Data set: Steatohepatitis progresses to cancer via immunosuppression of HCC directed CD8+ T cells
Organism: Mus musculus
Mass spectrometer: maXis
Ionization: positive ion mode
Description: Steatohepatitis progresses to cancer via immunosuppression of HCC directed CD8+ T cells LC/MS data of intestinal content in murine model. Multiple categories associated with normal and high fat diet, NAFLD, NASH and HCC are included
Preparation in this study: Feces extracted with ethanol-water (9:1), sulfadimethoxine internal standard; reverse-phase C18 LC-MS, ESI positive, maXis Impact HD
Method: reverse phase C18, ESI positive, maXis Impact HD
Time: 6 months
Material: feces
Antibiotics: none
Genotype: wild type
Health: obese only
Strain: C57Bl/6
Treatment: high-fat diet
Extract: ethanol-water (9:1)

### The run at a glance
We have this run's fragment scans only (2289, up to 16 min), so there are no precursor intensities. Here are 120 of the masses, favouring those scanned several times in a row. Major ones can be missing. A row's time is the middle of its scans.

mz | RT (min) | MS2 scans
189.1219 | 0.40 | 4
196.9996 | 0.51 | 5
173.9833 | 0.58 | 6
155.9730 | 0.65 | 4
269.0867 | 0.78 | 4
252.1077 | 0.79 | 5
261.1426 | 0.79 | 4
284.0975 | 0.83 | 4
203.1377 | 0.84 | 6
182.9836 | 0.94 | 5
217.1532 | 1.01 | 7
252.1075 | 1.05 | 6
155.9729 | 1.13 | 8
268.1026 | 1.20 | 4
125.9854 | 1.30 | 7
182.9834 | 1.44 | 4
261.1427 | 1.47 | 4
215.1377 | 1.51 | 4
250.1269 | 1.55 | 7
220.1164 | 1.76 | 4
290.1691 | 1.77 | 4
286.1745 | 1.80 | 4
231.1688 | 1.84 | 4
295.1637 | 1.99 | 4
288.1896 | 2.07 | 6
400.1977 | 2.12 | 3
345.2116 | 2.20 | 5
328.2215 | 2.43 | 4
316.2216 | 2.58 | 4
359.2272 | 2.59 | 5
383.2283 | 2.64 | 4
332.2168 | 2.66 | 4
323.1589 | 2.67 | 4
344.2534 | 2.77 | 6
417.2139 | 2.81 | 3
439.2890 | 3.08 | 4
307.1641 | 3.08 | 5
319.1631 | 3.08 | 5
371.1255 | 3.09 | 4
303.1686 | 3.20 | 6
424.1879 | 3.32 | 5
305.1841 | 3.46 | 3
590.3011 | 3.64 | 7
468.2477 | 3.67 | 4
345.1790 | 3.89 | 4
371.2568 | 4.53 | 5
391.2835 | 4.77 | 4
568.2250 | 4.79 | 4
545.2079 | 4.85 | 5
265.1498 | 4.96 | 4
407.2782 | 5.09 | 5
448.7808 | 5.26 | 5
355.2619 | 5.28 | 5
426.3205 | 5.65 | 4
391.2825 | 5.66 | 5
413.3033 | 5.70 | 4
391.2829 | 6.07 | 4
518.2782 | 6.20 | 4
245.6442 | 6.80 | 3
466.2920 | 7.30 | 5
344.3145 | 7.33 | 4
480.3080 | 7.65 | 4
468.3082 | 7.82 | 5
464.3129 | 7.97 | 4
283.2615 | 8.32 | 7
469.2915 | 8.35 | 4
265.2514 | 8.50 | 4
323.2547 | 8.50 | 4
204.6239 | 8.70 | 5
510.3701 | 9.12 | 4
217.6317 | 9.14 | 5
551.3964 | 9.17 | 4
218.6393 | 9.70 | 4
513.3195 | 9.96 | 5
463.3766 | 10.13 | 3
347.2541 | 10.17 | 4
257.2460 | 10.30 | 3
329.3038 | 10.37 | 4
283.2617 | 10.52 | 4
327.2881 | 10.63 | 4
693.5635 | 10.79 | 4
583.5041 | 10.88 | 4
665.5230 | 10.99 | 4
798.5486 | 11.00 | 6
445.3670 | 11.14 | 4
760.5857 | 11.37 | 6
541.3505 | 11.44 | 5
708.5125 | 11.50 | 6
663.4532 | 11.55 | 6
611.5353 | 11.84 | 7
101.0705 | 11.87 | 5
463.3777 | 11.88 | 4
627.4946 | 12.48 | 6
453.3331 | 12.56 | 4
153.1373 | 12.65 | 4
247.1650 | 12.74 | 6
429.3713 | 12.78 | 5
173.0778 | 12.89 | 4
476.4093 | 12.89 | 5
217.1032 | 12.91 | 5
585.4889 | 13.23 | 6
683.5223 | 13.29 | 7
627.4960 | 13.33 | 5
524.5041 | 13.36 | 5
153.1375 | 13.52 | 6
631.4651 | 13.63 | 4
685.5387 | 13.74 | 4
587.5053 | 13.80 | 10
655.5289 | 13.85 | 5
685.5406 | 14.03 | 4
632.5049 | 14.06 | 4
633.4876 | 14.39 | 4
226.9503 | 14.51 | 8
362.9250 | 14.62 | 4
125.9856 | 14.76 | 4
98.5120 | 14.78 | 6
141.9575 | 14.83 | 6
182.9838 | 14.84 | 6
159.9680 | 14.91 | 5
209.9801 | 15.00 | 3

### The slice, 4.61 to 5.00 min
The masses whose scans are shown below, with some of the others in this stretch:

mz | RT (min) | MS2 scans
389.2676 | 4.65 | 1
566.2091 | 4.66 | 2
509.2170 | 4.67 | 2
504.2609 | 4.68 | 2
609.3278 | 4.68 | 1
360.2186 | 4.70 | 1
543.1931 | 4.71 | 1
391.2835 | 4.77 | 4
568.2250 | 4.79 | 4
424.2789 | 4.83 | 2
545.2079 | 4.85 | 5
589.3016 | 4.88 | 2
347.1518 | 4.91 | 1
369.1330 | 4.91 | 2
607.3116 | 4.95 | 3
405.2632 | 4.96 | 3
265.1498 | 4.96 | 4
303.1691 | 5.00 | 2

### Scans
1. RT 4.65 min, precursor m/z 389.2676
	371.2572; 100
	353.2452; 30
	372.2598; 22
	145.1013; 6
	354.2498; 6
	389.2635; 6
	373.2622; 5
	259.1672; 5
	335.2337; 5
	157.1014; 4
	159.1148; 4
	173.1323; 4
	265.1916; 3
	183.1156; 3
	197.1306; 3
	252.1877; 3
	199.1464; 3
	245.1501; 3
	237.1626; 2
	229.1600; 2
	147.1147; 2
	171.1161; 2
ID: Composition C24H37O4+; not identified further. Estimated probability 1.00. Likely class: Steroids and steroid derivatives.
Peak assignments: m/z 145.1013 C11H13+; m/z 157.1014 C12H13+; m/z 159.1148 C12H15+; m/z 259.1672 C17H23O2+ (C7H14O2 lost); m/z 335.2337 C24H31O+ (3 H2O lost); m/z 353.2452 C24H33O2+ (2 H2O lost); m/z 371.2572 C24H35O3+ (H2O lost); m/z 389.2635 C24H37O4+ (precursor)

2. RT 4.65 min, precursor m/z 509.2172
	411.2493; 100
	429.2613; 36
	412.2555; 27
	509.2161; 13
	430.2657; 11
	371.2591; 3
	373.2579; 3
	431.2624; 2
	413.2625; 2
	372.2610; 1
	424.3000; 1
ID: Likely formula C24H38O8S ([M+Na]+, ion C24H38NaO8S+). Estimated probability 0.99.
Chance of each structure for C24H38O8S [M+Na]+: 13% CC(CCC(=O)O)C1CCC2C3C(O)CC4CC(OS(=O)(=O)O)CCC4(C)C3CC(=O)C12C (in silico); 13% CC(CCC(=O)O)C1CCC2C3C(OS(=O)(=O)O)CC4CC(=O)CCC4(C)C3CC(O)C12C; 3% CC(CCC(=O)O)C1CCC2C3C(=O)CC4CC(O)CCC4(C)C3CC(OS(=O)(=O)O)C12C (in silico); 71% something else
Peak assignments: m/z 411.2493 C24H36NaO4+ (H2O4S lost); m/z 429.2613 C24H38NaO5+ (SO3 lost); m/z 509.2161 C24H38NaO8S+ (precursor)

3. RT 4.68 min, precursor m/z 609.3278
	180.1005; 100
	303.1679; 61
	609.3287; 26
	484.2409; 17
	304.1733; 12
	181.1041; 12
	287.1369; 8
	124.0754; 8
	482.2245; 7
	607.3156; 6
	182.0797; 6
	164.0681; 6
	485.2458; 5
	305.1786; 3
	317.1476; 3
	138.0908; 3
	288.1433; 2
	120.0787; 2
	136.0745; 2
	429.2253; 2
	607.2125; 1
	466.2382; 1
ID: Likely formula C33H44N4O7 ([M+H]+, ion C33H45N4O7+). Estimated probability 0.85. Likely class: Tetrapyrroles and derivatives.
Peak assignments: m/z 124.0754 C7H10NO+; m/z 180.1005 C10H14NO2+; m/z 182.0797 C9H12NO3+; m/z 287.1369 C16H19N2O3+; m/z 303.1679 C17H23N2O3+; m/z 482.2245 C26H32N3O6+ (C7H13NO lost); m/z 484.2409 C26H34N3O6+ (C7H11NO lost); m/z 609.3287 C33H45N4O7+ (precursor)

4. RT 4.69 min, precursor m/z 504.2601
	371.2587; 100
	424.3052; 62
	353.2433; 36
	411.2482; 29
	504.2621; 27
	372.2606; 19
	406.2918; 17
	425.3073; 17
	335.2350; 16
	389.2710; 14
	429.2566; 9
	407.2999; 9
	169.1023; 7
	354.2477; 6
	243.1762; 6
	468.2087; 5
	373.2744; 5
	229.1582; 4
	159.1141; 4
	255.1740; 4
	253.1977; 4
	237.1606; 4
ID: Appears at about the same time as scan 2, and together they fit one molecule, C24H38O8S, as [M+Na]+ there and [M+NH4]+ here. The ion is then C24H42NO8S+.
Peak assignments: m/z 169.1023 C10H17S+; m/z 229.1582 C16H21O+; m/z 243.1762 C14H27OS+; m/z 371.2587 C21H39O3S+ (C3H3NO5 lost); m/z 373.2744 C21H41O3S+ (C3HNO5 lost); m/z 389.2710 C21H41O4S+ (C3HNO4 lost); m/z 406.2918 C24H40NO4+ (H2O4S lost); m/z 424.3052 C24H42NO5+ (SO3 lost); m/z 504.2621 C24H42NO8S+ (precursor)

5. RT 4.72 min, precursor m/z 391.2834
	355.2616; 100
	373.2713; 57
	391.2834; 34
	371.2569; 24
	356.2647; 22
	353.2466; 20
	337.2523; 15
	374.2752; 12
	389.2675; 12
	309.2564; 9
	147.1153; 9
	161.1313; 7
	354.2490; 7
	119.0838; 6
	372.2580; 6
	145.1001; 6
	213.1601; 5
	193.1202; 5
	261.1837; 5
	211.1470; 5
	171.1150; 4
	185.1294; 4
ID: Composition C24H39O4+; not identified further. Estimated probability 1.00. Likely class: Steroids and steroid derivatives.
Peak assignments: m/z 119.0838 C9H11+; m/z 145.1001 C11H13+; m/z 147.1153 C11H15+; m/z 161.1313 C12H17+; m/z 171.1150 C13H15+; m/z 193.1202 C12H17O2+ (C12H22O2 lost); m/z 211.1470 C16H19+; m/z 261.1837 C17H25O2+ (C7H14O2 lost); m/z 309.2564 C23H33+; m/z 337.2523 C24H33O+ (3 H2O lost); m/z 355.2616 C24H35O2+ (2 H2O lost); m/z 373.2713 C24H37O3+ (H2O lost); m/z 391.2834 C24H39O4+ (precursor)

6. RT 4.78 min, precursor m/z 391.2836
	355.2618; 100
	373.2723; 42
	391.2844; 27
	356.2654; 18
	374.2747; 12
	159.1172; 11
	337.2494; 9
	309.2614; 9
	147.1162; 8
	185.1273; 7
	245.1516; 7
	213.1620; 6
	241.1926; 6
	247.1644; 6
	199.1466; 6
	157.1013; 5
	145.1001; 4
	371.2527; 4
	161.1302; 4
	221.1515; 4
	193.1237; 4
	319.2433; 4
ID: Composition C24H39O4+; not identified further. Estimated probability 1.00. Likely class: Steroids and steroid derivatives.
Peak assignments: m/z 145.1001 C11H13+; m/z 147.1162 C11H15+; m/z 157.1013 C12H13+; m/z 159.1172 C12H15+; m/z 161.1302 C12H17+; m/z 199.1466 C15H19+ (C9H20O4 lost); m/z 213.1620 C16H21+ (C8H18O4 lost); m/z 221.1515 C14H21O2+ (C10H18O2 lost); m/z 241.1926 C18H25+ (C6H14O4 lost); m/z 245.1516 C16H21O2+ (C8H18O2 lost); m/z 337.2494 C24H33O+ (3 H2O lost); m/z 355.2618 C24H35O2+ (2 H2O lost); m/z 373.2723 C24H37O3+ (H2O lost); m/z 391.2844 C24H39O4+ (precursor)

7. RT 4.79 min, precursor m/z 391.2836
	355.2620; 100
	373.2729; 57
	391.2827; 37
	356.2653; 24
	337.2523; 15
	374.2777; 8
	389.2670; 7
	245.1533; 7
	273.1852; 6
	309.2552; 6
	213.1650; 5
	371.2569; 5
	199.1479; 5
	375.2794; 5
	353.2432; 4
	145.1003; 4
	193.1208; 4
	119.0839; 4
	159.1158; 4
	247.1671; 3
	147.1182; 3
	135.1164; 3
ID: Composition C24H39O4+; not identified further. Estimated probability 1.00. Likely class: Steroids and steroid derivatives.
Peak assignments: m/z 199.1479 C15H19+ (C9H20O4 lost); m/z 245.1533 C16H21O2+ (C8H18O2 lost); m/z 273.1852 C18H25O2+ (C6H14O2 lost); m/z 309.2552 C23H33+; m/z 337.2523 C24H33O+ (3 H2O lost); m/z 355.2620 C24H35O2+ (2 H2O lost); m/z 373.2729 C24H37O3+ (H2O lost); m/z 391.2827 C24H39O4+ (precursor)

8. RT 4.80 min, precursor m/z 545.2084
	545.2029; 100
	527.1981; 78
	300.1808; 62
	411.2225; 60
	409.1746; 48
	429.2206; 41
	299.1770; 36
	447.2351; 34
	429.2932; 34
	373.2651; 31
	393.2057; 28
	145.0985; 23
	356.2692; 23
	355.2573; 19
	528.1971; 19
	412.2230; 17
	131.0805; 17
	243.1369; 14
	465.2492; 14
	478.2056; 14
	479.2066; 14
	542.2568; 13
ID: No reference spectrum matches. Tentative formulas, best first: C23H37N4O7S2+ 0.10. Neutral losses: H2O to 527.1981, SO3 to 465.2492.

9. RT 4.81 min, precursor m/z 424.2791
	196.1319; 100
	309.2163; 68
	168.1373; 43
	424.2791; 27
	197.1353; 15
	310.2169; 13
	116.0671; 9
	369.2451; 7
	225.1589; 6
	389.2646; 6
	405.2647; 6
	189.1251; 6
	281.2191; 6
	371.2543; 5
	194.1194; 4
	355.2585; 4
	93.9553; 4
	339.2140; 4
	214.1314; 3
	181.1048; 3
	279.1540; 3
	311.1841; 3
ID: Likely formula C22H37N3O5 ([M+H]+, ion C22H38N3O5+). Estimated probability 0.93.
Peak assignments: m/z 168.1373 C10H18NO+; m/z 196.1319 C11H18NO2+; m/z 225.1589 C12H21N2O2+ (C10H17NO3 lost); m/z 281.2191 C16H29N2O2+ (C6H9NO3 lost); m/z 309.2163 C17H29N2O3+ (C5H9NO2 lost); m/z 424.2791 C22H38N3O5+ (precursor)

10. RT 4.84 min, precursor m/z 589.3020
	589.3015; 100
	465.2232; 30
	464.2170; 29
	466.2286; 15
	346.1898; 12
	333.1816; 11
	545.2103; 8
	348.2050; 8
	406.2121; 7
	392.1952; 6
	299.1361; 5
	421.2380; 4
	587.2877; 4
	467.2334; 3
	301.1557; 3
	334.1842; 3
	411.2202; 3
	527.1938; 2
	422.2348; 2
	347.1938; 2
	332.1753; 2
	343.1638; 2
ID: Likely formula C33H40N4O6 ([M+H]+, ion C33H41N4O6+). Estimated probability 0.84. Likely class: Tetrapyrroles and derivatives.
Chance of each structure for C33H40N4O6 [M+H]+: 13% CC=C1C(=CC2=NC(=Cc3[nH]c(CC4NC(=O)C(CC)=C4C)c(C)c3CCC(=O)O)C(CCC(=O)O)=C2C)NC(=O)C1C (in silico); 87% something else
Peak assignments: m/z 332.1753 C21H22N3O+; m/z 343.1638 C19H23N2O4+; m/z 346.1898 C22H24N3O+; m/z 348.2050 C22H26N3O+; m/z 411.2202 C19H31N4O6+ (C14H10 lost); m/z 465.2232 C28H33O6+ (C5H8N4 lost); m/z 466.2286 C26H32N3O5+ (C7H9NO lost); m/z 589.3015 C33H41N4O6+ (precursor)

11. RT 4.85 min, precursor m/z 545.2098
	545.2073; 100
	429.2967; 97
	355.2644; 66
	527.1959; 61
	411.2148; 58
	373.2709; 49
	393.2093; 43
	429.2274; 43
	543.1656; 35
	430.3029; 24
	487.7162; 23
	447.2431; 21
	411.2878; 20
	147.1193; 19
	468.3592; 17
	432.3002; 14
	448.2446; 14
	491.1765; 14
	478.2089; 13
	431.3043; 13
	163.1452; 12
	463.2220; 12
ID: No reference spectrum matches. No formula scored well. Neutral losses: H2O to 527.1959, 3 H2O to 491.1765.

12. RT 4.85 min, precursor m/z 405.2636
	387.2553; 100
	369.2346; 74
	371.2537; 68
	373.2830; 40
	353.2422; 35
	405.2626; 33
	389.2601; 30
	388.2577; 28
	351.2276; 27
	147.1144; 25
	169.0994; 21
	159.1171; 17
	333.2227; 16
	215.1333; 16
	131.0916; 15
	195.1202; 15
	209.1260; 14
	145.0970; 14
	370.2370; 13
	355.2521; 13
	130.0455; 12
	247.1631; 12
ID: Likely formula C24H36O5 ([M+H]+, ion C24H37O5+). Much of the strong signal is not assigned to this ion.

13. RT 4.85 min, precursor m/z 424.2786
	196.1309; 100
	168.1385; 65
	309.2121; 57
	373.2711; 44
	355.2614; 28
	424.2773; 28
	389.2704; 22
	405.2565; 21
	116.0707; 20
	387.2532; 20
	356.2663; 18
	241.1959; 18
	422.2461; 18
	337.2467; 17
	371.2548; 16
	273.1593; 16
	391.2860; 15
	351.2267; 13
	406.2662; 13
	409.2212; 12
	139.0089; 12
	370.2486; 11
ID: Likely formula C22H37N3O5 ([M+H]+, ion C22H38N3O5+). This scan alone may not settle the call. Estimated probability 0.76.
Peak assignments: m/z 116.0707 C5H10NO2+; m/z 168.1385 C10H18NO+; m/z 196.1309 C11H18NO2+; m/z 241.1959 C18H25+ (C4H13N3O5 lost); m/z 337.2467 C19H33N2O3+ (C3H5NO2 lost); m/z 351.2267 C19H31N2O4+ (C3H7NO lost); m/z 370.2486 C22H32N3O2+ (3 H2O lost); m/z 406.2662 C22H36N3O4+ (H2O lost); m/z 424.2773 C22H38N3O5+ (precursor)

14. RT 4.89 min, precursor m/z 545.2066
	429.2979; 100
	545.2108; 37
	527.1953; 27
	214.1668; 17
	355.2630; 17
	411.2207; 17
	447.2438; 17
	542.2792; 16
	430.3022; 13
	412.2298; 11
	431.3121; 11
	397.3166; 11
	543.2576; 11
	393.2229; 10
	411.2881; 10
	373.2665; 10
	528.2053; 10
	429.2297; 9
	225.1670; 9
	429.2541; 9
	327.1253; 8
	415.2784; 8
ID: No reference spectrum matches. No formula scored well. Neutral losses: H2O to 527.1953.

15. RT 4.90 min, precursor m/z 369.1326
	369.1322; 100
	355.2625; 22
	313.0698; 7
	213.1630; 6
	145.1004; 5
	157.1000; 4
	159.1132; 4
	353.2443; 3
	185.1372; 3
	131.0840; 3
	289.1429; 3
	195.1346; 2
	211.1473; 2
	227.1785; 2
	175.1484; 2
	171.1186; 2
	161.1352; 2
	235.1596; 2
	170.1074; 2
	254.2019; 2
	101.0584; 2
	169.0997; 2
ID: Tentative composition C16H26NaO6S+. This ion alone may not settle the call.

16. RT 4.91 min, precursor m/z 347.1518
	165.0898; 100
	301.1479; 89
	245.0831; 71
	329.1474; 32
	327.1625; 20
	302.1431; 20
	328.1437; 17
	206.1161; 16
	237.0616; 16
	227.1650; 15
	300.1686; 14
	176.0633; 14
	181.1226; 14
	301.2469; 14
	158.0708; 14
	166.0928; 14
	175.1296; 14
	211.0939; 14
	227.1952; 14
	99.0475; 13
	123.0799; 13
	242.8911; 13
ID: Likely formula C16H26O6S ([M+H]+, ion C16H27O6S+). This scan alone may not settle the call. Estimated probability 0.77.
Peak assignments: m/z 123.0799 C8H11O+; m/z 165.0898 C10H13O2+ (C6H14O4S lost); m/z 181.1226 C11H17O2+ (C5H10O4S lost); m/z 211.0939 C11H15O4+ (C5H12O2S lost); m/z 227.1650 C13H23O3+ (C3H4O3S lost); m/z 245.0831 C11H17O4S+ (C5H10O2 lost); m/z 301.1479 C15H25O4S+ (CH2O2 lost)

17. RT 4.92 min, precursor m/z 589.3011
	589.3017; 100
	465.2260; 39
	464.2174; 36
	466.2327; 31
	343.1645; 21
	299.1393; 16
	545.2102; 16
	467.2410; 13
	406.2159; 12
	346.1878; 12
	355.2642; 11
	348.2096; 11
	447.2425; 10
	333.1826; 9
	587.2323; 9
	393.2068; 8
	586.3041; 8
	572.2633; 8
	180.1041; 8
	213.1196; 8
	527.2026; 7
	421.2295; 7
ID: Tentative composition C33H41N4O6+. Estimated probability 0.59.
Chance of each structure for C33H40N4O6 [M+H]+: 38% C=CC1=C(C)C(CC2=NC(=Cc3[nH]c(CC4NC(=O)C(C)=C4CC)c(C)c3CCC(=O)O)C(CCC(=O)O)=C2C)NC1=O; 62% something else
Peak assignments: m/z 213.1196 C5H17N4O5+; m/z 333.1826 C23H25O2+; m/z 346.1878 C22H24N3O+; m/z 348.2096 C15H30N3O6+; m/z 355.2642 C24H35O2+; m/z 406.2159 C29H28NO+ (C4H13N3O5 lost); m/z 421.2295 C22H33N2O6+ (C11H8N2 lost); m/z 465.2260 C28H33O6+ (C5H8N4 lost); m/z 589.3017 C33H41N4O6+ (precursor)

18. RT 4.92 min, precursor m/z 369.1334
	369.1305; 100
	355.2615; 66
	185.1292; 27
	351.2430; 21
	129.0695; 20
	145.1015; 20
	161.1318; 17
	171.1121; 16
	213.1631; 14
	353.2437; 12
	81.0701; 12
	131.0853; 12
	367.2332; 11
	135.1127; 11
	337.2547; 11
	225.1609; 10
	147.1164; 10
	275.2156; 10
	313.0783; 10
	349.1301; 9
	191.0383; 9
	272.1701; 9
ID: Comes out with scan 16, and the two masses fit one molecule, C16H26O6S, as [M+H]+ there and [M+Na]+ here. So this ion is probably C16H26NaO6S+.

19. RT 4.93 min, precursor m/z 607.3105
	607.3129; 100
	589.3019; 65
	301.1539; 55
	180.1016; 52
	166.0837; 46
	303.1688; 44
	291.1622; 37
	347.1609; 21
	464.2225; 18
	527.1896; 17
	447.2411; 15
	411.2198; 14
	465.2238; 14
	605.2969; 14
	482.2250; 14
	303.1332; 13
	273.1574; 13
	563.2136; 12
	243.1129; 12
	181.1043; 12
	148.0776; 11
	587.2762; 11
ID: Tentative composition C33H43N4O7+. This scan alone may not settle the call. Estimated probability 0.86.
Peak assignments: m/z 180.1016 C10H14NO2+; m/z 243.1129 C14H15N2O2+; m/z 273.1574 C16H21N2O2+; m/z 291.1622 C11H23N4O5+; m/z 301.1539 C17H21N2O3+; m/z 303.1332 C16H19N2O4+; m/z 303.1688 C17H23N2O3+; m/z 411.2198 C19H31N4O6+ (C14H12O lost); m/z 447.2411 C31H31N2O+; m/z 464.2225 C31H30NO3+; m/z 465.2238 C28H33O6+ (C5H10N4O lost); m/z 482.2250 C26H32N3O6+ (C7H11NO lost); m/z 589.3019 C33H41N4O6+ (H2O lost); m/z 607.3129 C33H43N4O7+ (precursor)

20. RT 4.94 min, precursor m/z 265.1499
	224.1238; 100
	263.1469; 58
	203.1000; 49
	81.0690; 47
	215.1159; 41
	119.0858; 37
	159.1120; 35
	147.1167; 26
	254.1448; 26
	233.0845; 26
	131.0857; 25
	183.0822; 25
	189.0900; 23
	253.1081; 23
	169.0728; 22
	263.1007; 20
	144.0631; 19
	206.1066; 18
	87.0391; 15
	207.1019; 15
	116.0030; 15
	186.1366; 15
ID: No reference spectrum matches. No formula scored well.

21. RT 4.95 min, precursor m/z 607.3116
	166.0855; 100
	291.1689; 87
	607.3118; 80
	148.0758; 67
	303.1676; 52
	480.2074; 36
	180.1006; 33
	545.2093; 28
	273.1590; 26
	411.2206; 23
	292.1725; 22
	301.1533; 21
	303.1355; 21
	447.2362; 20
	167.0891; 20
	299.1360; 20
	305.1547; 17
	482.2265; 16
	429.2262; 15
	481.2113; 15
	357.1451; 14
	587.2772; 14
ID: Tentative composition C33H43N4O7+. Estimated probability 0.76.
Peak assignments: m/z 148.0758 C9H10NO+; m/z 166.0855 C9H12NO2+; m/z 180.1006 C10H14NO2+; m/z 273.1590 C16H21N2O2+; m/z 291.1689 C16H23N2O3+; m/z 301.1533 C17H21N2O3+; m/z 303.1355 C21H19O2+; m/z 303.1676 C17H23N2O3+; m/z 305.1547 C21H21O2+; m/z 411.2206 C19H31N4O6+ (C14H12O lost); m/z 480.2074 C26H30N3O6+ (C7H13NO lost); m/z 607.3118 C33H43N4O7+ (precursor)

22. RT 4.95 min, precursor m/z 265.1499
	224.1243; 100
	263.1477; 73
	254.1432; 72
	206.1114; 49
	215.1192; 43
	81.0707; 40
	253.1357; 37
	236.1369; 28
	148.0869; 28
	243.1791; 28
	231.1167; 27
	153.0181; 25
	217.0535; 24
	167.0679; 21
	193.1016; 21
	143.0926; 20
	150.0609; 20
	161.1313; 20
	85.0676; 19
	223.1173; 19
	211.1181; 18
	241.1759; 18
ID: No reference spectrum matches. No formula scored well. Neutral losses: 3 H2O to 211.1181.

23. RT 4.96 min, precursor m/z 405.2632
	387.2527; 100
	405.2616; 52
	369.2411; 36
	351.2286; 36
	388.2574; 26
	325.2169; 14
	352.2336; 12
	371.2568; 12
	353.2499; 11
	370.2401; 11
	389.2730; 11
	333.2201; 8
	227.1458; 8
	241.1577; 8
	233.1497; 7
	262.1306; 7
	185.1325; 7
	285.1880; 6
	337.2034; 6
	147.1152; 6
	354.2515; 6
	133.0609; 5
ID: Likely formula C24H36O5 ([M+H]+, ion C24H37O5+). Estimated probability 0.72. Likely class: Steroids and steroid derivatives.
Chance of each structure for C24H36O5 [M+H]+: 5% 3alpha-Hydroxy-1,7-dioxo-5beta-cholan-24-oic Acid, CC(CCC(=O)O)C1CCC2C3C(=O)CC4CC(O)CC(=O)C4(C)C3CCC12C; 5% CC(CCC(=O)O)C1CCC2C3C(=O)C(O)C4CC(=O)CCC4(C)C3CCC12C; 90% something else
Peak assignments: m/z 147.1152 C11H15+; m/z 185.1325 C14H17+; m/z 241.1577 C17H21O+ (C7H16O4 lost); m/z 325.2169 C22H29O2+; m/z 333.2201 C24H29O+; m/z 351.2286 C24H31O2+ (3 H2O lost); m/z 369.2411 C24H33O3+ (2 H2O lost); m/z 387.2527 C24H35O4+ (H2O lost); m/z 405.2616 C24H37O5+ (precursor)

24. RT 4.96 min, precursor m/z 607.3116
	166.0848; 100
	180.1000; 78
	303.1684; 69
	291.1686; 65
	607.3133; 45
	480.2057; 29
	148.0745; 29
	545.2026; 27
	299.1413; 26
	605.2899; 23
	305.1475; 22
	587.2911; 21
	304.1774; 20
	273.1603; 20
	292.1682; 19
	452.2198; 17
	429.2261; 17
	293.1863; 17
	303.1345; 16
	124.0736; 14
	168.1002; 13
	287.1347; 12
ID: Likely formula C33H42N4O7 ([M+H]+, ion C33H43N4O7+). This scan alone may not settle the call. Estimated probability 0.72.
Peak assignments: m/z 148.0745 C9H10NO+; m/z 166.0848 C9H12NO2+; m/z 168.1002 C9H14NO2+; m/z 180.1000 C10H14NO2+; m/z 287.1347 C11H19N4O5+; m/z 291.1686 C16H23N2O3+; m/z 292.1682 C20H22NO+; m/z 299.1413 C22H19O+; m/z 303.1684 C17H23N2O3+; m/z 304.1774 C20H22N3+; m/z 305.1475 C16H21N2O4+; m/z 452.2198 C30H30NO3+; m/z 607.3133 C33H43N4O7+ (precursor)

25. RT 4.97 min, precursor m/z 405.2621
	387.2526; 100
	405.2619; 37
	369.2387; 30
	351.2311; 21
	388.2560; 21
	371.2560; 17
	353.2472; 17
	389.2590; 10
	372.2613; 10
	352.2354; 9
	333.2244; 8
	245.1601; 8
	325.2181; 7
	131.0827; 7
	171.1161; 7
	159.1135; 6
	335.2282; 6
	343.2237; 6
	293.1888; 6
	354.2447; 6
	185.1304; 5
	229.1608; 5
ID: Likely formula C24H36O5 ([M+H]+, ion C24H37O5+). Estimated probability 0.73. Likely class: Steroids and steroid derivatives.
Chance of each structure for C24H36O5 [M+H]+: 5% 3alpha-Hydroxy-1,7-dioxo-5beta-cholan-24-oic Acid, CC(CCC(=O)O)C1CCC2C3C(=O)CC4CC(O)CC(=O)C4(C)C3CCC12C; 5% CC(CCC(=O)O)C1CCC2C3C(=O)C(O)C4CC(=O)CCC4(C)C3CCC12C; 90% something else
Peak assignments: m/z 171.1161 C13H15+; m/z 185.1304 C14H17+; m/z 293.1888 C21H25O+; m/z 343.2237 C22H31O3+ (C2H6O2 lost); m/z 351.2311 C24H31O2+ (3 H2O lost); m/z 369.2387 C24H33O3+ (2 H2O lost); m/z 387.2526 C24H35O4+ (H2O lost); m/z 405.2619 C24H37O5+ (precursor)

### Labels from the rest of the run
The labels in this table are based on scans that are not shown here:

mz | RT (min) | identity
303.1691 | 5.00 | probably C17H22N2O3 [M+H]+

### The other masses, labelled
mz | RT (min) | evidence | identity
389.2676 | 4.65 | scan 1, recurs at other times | C24H37O4+ (perhaps background, or a peak's tail)
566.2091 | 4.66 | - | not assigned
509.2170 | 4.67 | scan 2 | probably C24H38O8S [M+Na]+
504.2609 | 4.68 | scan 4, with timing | probably [M+NH4]+ of the molecule that gives 509.2170 (C24H38O8S)
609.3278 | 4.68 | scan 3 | probably C33H44N4O7 [M+H]+
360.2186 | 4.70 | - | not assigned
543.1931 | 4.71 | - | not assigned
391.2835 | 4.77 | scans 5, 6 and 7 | C24H39O4+
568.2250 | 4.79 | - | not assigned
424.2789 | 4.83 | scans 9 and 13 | probably C22H37N3O5 [M+H]+
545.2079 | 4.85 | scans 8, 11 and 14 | not assigned
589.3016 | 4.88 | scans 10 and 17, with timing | probably [M+H-H2O]+ of the molecule that gives 607.3116 (C33H42N4O7)
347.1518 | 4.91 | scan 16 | probably C16H26O6S [M+H]+
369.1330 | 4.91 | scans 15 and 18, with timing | probably [M+Na]+ of the molecule that gives 347.1518 (C16H26O6S)
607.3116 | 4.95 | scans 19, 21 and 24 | probably C33H42N4O7 [M+H]+
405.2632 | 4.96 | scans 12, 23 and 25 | probably C24H36O5 [M+H]+ (the spectrum may be mixed)
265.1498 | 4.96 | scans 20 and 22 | not assigned

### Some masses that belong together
- At 4.67 min, 2 masses probably come from one molecule, C24H38O8S: 509.2170 [M+Na]+ and 504.2609 [M+NH4]+.
- At 4.91 min, 2 masses probably come from one molecule, C16H26O6S: 347.1518 [M+H]+ and 369.1330 [M+Na]+.
- At 4.95 min, 2 masses probably come from one molecule, C33H42N4O7: 607.3116 [M+H]+ and 589.3016 [M+H-H2O]+.